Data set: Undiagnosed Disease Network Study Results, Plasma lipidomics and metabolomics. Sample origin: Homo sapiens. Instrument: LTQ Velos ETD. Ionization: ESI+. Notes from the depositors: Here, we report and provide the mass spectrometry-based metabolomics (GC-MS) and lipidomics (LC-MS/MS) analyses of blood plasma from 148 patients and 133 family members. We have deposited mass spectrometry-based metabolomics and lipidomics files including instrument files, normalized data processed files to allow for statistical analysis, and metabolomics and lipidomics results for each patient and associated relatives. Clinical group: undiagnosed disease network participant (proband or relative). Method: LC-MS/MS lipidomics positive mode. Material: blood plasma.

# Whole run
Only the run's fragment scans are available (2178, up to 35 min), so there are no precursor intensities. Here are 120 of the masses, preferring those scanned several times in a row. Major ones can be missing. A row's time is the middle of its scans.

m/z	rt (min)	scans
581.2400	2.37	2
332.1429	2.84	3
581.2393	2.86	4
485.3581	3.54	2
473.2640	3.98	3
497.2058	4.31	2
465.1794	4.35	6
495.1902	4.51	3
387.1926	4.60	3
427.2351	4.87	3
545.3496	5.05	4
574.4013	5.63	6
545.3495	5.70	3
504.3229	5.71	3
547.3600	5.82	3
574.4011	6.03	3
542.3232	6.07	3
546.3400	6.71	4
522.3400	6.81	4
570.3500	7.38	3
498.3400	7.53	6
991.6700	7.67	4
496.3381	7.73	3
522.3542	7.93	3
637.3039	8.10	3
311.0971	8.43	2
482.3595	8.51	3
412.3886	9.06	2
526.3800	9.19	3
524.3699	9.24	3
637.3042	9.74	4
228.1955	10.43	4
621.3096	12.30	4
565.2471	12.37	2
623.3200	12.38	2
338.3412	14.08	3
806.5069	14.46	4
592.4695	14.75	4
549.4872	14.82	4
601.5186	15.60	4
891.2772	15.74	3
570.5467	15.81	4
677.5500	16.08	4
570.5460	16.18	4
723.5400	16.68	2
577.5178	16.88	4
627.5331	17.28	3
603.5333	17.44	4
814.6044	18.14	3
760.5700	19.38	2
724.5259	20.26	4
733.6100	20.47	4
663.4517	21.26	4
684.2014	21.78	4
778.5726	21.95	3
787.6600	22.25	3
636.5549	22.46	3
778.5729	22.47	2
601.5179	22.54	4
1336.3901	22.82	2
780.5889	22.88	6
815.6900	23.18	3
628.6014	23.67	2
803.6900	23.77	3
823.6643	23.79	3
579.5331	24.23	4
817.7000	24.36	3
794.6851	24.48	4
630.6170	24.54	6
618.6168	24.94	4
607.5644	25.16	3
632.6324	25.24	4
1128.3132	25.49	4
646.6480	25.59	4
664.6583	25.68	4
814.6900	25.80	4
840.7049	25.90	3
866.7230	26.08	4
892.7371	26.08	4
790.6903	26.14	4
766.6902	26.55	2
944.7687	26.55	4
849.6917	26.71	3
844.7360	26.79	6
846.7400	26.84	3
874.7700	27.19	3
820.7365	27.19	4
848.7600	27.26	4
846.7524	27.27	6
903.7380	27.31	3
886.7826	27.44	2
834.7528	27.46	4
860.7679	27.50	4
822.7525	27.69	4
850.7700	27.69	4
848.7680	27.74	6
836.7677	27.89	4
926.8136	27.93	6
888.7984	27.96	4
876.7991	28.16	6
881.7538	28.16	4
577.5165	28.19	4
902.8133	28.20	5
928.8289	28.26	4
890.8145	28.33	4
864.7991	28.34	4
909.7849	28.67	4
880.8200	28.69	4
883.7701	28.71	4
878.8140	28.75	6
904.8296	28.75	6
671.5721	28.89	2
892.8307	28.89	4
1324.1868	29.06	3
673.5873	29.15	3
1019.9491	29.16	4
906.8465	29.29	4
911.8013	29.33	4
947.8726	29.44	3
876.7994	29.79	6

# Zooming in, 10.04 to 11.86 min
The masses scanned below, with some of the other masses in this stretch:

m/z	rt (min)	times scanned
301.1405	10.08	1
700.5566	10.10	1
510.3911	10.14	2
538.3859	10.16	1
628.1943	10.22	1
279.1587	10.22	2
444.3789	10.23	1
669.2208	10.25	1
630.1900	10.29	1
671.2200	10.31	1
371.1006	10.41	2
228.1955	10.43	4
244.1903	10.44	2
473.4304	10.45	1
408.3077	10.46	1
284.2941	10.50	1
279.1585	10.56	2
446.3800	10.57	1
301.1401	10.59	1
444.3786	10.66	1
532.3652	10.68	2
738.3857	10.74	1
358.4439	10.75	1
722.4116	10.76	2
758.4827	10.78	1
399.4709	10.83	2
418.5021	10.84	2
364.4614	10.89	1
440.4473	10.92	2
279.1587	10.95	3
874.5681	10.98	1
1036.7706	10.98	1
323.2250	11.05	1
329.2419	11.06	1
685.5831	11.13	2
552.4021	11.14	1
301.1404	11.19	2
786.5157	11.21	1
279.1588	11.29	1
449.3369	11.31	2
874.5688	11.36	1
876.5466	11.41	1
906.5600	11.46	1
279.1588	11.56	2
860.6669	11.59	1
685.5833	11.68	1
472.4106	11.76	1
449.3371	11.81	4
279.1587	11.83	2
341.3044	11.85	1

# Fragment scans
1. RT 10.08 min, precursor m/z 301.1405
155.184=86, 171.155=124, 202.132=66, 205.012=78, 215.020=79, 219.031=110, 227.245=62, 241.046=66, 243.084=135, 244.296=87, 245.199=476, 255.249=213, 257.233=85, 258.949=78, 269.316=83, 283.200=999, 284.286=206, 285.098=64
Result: Composition C16H22NaO4+; not identified further. This ion alone may not settle the call. Some main peaks are unassigned, so the spectrum may be mixed.

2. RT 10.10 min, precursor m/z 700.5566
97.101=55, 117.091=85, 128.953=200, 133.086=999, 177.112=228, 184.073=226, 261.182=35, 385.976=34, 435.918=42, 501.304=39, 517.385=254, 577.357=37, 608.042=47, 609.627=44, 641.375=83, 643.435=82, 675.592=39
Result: By mass alone: 133.086 C6H13O3+, 117.091 C6H13O2+, 97.101 C7H13+. Often a marker: 133.086 (polyethylene glycol unit); isomers are possible.

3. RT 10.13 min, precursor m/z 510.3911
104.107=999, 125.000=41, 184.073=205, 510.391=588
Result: Likely the lipid LPC O-18:0 (C26H56NO6P, [M+H]+). (p = 0.76).
Assigned peaks: 510.391 = precursor; 184.073 = C5H15NO4P+; 125.000 = C2H6O4P+; 104.107 = C5H14NO+

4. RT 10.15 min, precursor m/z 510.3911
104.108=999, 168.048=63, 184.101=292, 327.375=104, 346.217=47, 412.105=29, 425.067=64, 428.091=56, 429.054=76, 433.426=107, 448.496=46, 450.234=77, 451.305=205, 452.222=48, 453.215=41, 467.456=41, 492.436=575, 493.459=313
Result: Best ion formula, uncertain: C26H57NO6P+.

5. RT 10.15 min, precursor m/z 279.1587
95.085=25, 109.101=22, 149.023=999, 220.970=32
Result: Ion C16H23O4+, likely [M+H]+ of C16H22O4; structure open. (p = 0.90).
Assigned peaks: 149.023 = C8H5O3+

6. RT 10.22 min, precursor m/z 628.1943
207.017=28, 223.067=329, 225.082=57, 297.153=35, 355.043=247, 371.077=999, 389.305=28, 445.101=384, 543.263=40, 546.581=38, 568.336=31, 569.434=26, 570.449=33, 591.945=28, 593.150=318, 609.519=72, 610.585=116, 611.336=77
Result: Likely siloxane background ion. A better scan would help confirm this. (p = 0.93)

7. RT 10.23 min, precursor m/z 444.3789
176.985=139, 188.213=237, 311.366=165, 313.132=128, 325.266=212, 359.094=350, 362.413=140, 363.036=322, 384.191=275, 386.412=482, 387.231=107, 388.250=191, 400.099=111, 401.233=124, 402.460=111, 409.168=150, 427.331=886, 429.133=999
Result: Likely siloxane background ion. A better scan would help confirm this. (p = 0.93)

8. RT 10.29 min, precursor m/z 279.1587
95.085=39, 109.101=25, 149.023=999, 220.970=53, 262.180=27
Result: Ion C16H23O4+, likely [M+H]+ of C16H22O4; structure open. (p = 0.95).
Assigned peaks: 149.023 = C8H5O3+

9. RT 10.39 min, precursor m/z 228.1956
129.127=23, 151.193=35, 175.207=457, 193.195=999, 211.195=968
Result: Best ion formula, uncertain: C13H26NO2+. A better scan would help confirm this. Some main peaks are unassigned, so the spectrum may be mixed.

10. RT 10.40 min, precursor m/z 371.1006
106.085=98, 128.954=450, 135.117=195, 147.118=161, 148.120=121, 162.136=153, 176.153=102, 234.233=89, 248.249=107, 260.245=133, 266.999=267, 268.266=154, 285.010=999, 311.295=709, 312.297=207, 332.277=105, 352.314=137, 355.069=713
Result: Likely siloxane background ion. A better scan would help confirm this. (p = 0.93)

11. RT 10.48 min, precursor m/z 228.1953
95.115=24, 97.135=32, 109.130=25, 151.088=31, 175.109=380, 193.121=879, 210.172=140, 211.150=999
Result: Best ion formula, uncertain: C13H26NO2+. A better scan would help confirm this. Some main peaks are unassigned, so the spectrum may be mixed.

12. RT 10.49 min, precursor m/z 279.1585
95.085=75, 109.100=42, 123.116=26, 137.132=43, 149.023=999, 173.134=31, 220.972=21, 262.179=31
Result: Tentatively Dibutyl phthalate, CCCCOC(=O)c1ccccc1C(=O)OCCCC or a related isomer (C16H22O4, [M+H]+). (p = 0.51).
Assigned peaks: 149.023 = C8H5O3+; 137.132 = C10H17+; 109.100 = C8H13+; 95.085 = C7H11+

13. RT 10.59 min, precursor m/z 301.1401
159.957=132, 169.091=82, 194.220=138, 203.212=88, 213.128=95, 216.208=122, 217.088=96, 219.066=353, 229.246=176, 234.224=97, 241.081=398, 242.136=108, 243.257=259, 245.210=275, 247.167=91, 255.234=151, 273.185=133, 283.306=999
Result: Best ion formula, uncertain: C16H22NaO4+. A better scan would help confirm this. Some main peaks are unassigned, so the spectrum may be mixed.

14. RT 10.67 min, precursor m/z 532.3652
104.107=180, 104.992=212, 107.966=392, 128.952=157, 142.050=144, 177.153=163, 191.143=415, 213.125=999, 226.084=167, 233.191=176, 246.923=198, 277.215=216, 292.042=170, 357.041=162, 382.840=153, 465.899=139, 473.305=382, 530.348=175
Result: By mass alone: 142.050 C6H8NO3+, 104.107 C5H14NO+. Often a marker: 104.107 (choline); isomers are possible.

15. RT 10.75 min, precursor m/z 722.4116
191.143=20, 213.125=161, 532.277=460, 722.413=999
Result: [M+Na]+ of C42H57N3O6; best candidate, uncertain: Antioxidant TH-1790, Cc1cc(C(C)(C)C)c(O)c(C)c1Cn1c(=O)n(Cc2c(C)cc(C(C)(C)C)c(O)c2C)c(=O)n(Cc2c(C)cc(C(C)(C)C)c(O)c2C)c1=O. (p = 0.57). Likely class: Benzene and substituted derivatives.
Chance of each structure for C42H57N3O6 [M+Na]+: Antioxidant TH-1790, Cc1cc(C(C)(C)C)c(O)c(C)c1Cn1c(=O)n(Cc2c(C)cc(C(C)(C)C)c(O)c2C)c(=O)n(Cc2c(C)cc(C(C)(C)C)c(O)c2C)c1=O (0.57); CCc1cc(Cn2c(=O)n(Cc3cc(CC)c(O)c(C(C)(C)C)c3)c(=O)n(Cc3cc(CC)c(O)c(C(C)(C)C)c3)c2=O)cc(C(C)(C)C)c1O (0.04); CC(C)c1cc(Cn2c(=O)n(Cc3cc(C(C)C)c(O)c(C(C)C)c3)c(=O)n(Cc3cc(C(C)C)c(O)c(C(C)C)c3)c2=O)cc(C(C)C)c1O (0.04); none of these (0.35)
Assigned peaks: 722.413 = precursor; 532.277 = C29H39N3NaO5+; 213.125 = C13H18NaO+; 191.143 = C13H19O+

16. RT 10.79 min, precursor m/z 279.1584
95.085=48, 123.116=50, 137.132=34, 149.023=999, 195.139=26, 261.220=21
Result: Tentatively Dibutyl phthalate, CCCCOC(=O)c1ccccc1C(=O)OCCCC or a related isomer (C16H22O4, [M+H]+). (p = 0.51).
Assigned peaks: 149.023 = C8H5O3+; 123.116 = C9H15+; 95.085 = C7H11+

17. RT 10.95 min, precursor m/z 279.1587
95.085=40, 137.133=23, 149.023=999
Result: Tentatively Dibutyl phthalate, CCCCOC(=O)c1ccccc1C(=O)OCCCC or a related isomer (C16H22O4, [M+H]+). (p = 0.51).
Assigned peaks: 149.023 = C8H5O3+; 95.085 = C7H11+

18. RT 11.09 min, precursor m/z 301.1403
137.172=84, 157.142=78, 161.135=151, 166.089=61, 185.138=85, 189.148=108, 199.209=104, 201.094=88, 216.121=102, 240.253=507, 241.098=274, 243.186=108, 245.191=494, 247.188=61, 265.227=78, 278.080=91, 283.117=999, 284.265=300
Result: Best ion formula, uncertain: C16H22NaO4+. A better scan would help confirm this. Some main peaks are unassigned, so the spectrum may be mixed.

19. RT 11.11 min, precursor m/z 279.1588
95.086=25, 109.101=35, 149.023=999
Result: Tentatively Dibutyl phthalate, CCCCOC(=O)c1ccccc1C(=O)OCCCC or a related isomer (C16H22O4, [M+H]+). (p = 0.52). Likely class: Benzene and substituted derivatives.
Assigned peaks: 149.023 = C8H5O3+

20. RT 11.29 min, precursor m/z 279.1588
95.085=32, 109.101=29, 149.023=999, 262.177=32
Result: Tentatively Dibutyl phthalate, CCCCOC(=O)c1ccccc1C(=O)OCCCC or a related isomer (C16H22O4, [M+H]+). (p = 0.52).
Assigned peaks: 149.023 = C8H5O3+

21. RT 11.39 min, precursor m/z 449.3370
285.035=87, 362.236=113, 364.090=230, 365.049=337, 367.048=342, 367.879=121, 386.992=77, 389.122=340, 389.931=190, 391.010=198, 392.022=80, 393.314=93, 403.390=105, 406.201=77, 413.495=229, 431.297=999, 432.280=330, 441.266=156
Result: Best ion formula, uncertain: C26H45N2O4+. A better scan would help confirm this. Some main peaks are unassigned, so the spectrum may be mixed.

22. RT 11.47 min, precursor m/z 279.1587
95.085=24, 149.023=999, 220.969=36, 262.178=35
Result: Ion C16H23O4+, likely [M+H]+ of C16H22O4; structure open. (p = 0.96). Likely class: Benzene and substituted derivatives.
Assigned peaks: 149.023 = C8H5O3+

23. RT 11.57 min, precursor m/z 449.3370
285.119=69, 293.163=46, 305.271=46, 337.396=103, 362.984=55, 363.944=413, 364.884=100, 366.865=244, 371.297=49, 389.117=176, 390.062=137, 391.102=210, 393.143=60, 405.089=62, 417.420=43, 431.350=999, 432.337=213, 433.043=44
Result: Best ion formula, uncertain: C26H45N2O4+. A better scan would help confirm this. Some main peaks are unassigned, so the spectrum may be mixed.

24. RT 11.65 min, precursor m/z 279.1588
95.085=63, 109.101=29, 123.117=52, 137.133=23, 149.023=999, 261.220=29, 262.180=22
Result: Tentatively Dibutyl phthalate, CCCCOC(=O)c1ccccc1C(=O)OCCCC or a related isomer (C16H22O4, [M+H]+). (p = 0.51). Likely class: Benzene and substituted derivatives.
Assigned peaks: 149.023 = C8H5O3+; 123.117 = C9H15+; 95.085 = C7H11+

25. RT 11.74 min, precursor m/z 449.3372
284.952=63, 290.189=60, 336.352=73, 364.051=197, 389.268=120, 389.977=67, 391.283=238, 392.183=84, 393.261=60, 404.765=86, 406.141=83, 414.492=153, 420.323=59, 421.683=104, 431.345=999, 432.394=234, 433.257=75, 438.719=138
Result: Best ion formula, uncertain: C26H45N2O4+. A better scan would help confirm this. Some main peaks are unassigned, so the spectrum may be mixed.

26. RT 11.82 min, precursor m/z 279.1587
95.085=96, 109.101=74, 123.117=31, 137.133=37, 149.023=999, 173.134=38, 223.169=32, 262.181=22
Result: Tentatively Dibutyl phthalate, CCCCOC(=O)c1ccccc1C(=O)OCCCC or a related isomer (C16H22O4, [M+H]+). (p = 0.51).
Assigned peaks: 149.023 = C8H5O3+; 109.101 = C8H13+; 95.085 = C7H11+

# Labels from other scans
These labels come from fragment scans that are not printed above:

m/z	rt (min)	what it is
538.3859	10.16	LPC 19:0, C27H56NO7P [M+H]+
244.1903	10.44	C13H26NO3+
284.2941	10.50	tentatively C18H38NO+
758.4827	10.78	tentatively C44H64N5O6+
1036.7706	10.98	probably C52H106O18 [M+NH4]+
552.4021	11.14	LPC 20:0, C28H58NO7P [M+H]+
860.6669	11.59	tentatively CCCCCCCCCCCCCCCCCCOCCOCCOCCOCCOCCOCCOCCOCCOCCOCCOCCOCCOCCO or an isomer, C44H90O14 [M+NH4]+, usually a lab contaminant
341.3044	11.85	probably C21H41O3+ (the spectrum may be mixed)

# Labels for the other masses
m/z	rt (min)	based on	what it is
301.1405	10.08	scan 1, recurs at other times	probably C16H22NaO4+ (the spectrum may be mixed) (perhaps background, or a peak's tail)
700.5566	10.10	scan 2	not assigned
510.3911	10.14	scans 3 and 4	likely LPC O-18:0, C26H56NO6P [M+H]+
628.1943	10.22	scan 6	probably a siloxane background ion
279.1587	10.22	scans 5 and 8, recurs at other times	probably C16H22O4 [M+H]+ (perhaps background, or a peak's tail)
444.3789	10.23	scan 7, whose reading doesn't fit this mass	not assigned
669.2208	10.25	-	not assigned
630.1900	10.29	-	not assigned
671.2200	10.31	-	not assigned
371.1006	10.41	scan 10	probably a siloxane background ion
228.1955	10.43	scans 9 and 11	tentatively C13H26NO2+ (the spectrum may be mixed)
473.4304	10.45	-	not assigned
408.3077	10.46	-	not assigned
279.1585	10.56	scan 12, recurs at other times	tentatively Dibutyl phthalate or an isomer, C16H22O4 [M+H]+, usually a lab contaminant (perhaps background, or a peak's tail)
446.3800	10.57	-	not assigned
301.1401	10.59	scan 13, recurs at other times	tentatively C16H22NaO4+ (the spectrum may be mixed) (perhaps background, or a peak's tail)
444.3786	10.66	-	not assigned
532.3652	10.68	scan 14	not assigned
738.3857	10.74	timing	probably [M+K]+ of the molecule that gives 722.4116 (tentatively Antioxidant TH-1790), usually a lab contaminant
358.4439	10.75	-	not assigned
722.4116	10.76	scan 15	tentatively Antioxidant TH-1790, C42H57N3O6 [M+Na]+, usually a lab contaminant
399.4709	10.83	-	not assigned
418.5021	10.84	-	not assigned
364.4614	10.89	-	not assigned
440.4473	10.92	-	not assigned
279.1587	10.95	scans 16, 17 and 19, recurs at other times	tentatively Dibutyl phthalate or an isomer, C16H22O4 [M+H]+, usually a lab contaminant (perhaps background, or a peak's tail)
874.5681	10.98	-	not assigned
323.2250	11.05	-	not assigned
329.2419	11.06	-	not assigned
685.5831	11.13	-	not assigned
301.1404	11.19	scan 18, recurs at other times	tentatively C16H22NaO4+ (the spectrum may be mixed) (perhaps background, or a peak's tail)
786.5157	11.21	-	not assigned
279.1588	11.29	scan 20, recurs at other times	tentatively Dibutyl phthalate or an isomer, C16H22O4 [M+H]+, usually a lab contaminant (perhaps background, or a peak's tail)
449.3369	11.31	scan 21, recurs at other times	tentatively C26H45N2O4+ (the spectrum may be mixed) (perhaps background, or a peak's tail)
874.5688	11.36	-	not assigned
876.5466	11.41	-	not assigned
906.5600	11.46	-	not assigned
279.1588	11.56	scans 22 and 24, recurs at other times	tentatively Dibutyl phthalate or an isomer, C16H22O4 [M+H]+, usually a lab contaminant (perhaps background, or a peak's tail)
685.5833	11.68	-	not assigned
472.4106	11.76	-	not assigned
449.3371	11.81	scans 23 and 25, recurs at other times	tentatively C26H45N2O4+ (the spectrum may be mixed) (perhaps background, or a peak's tail)
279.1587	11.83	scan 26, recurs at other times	tentatively Dibutyl phthalate or an isomer, C16H22O4 [M+H]+, usually a lab contaminant (perhaps background, or a peak's tail)

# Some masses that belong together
- At 10.76 min, 2 masses probably come from one molecule, tentatively Antioxidant TH-1790 (C42H57N3O6), usually a lab contaminant: 722.4116 [M+Na]+ and 738.3857 [M+K]+.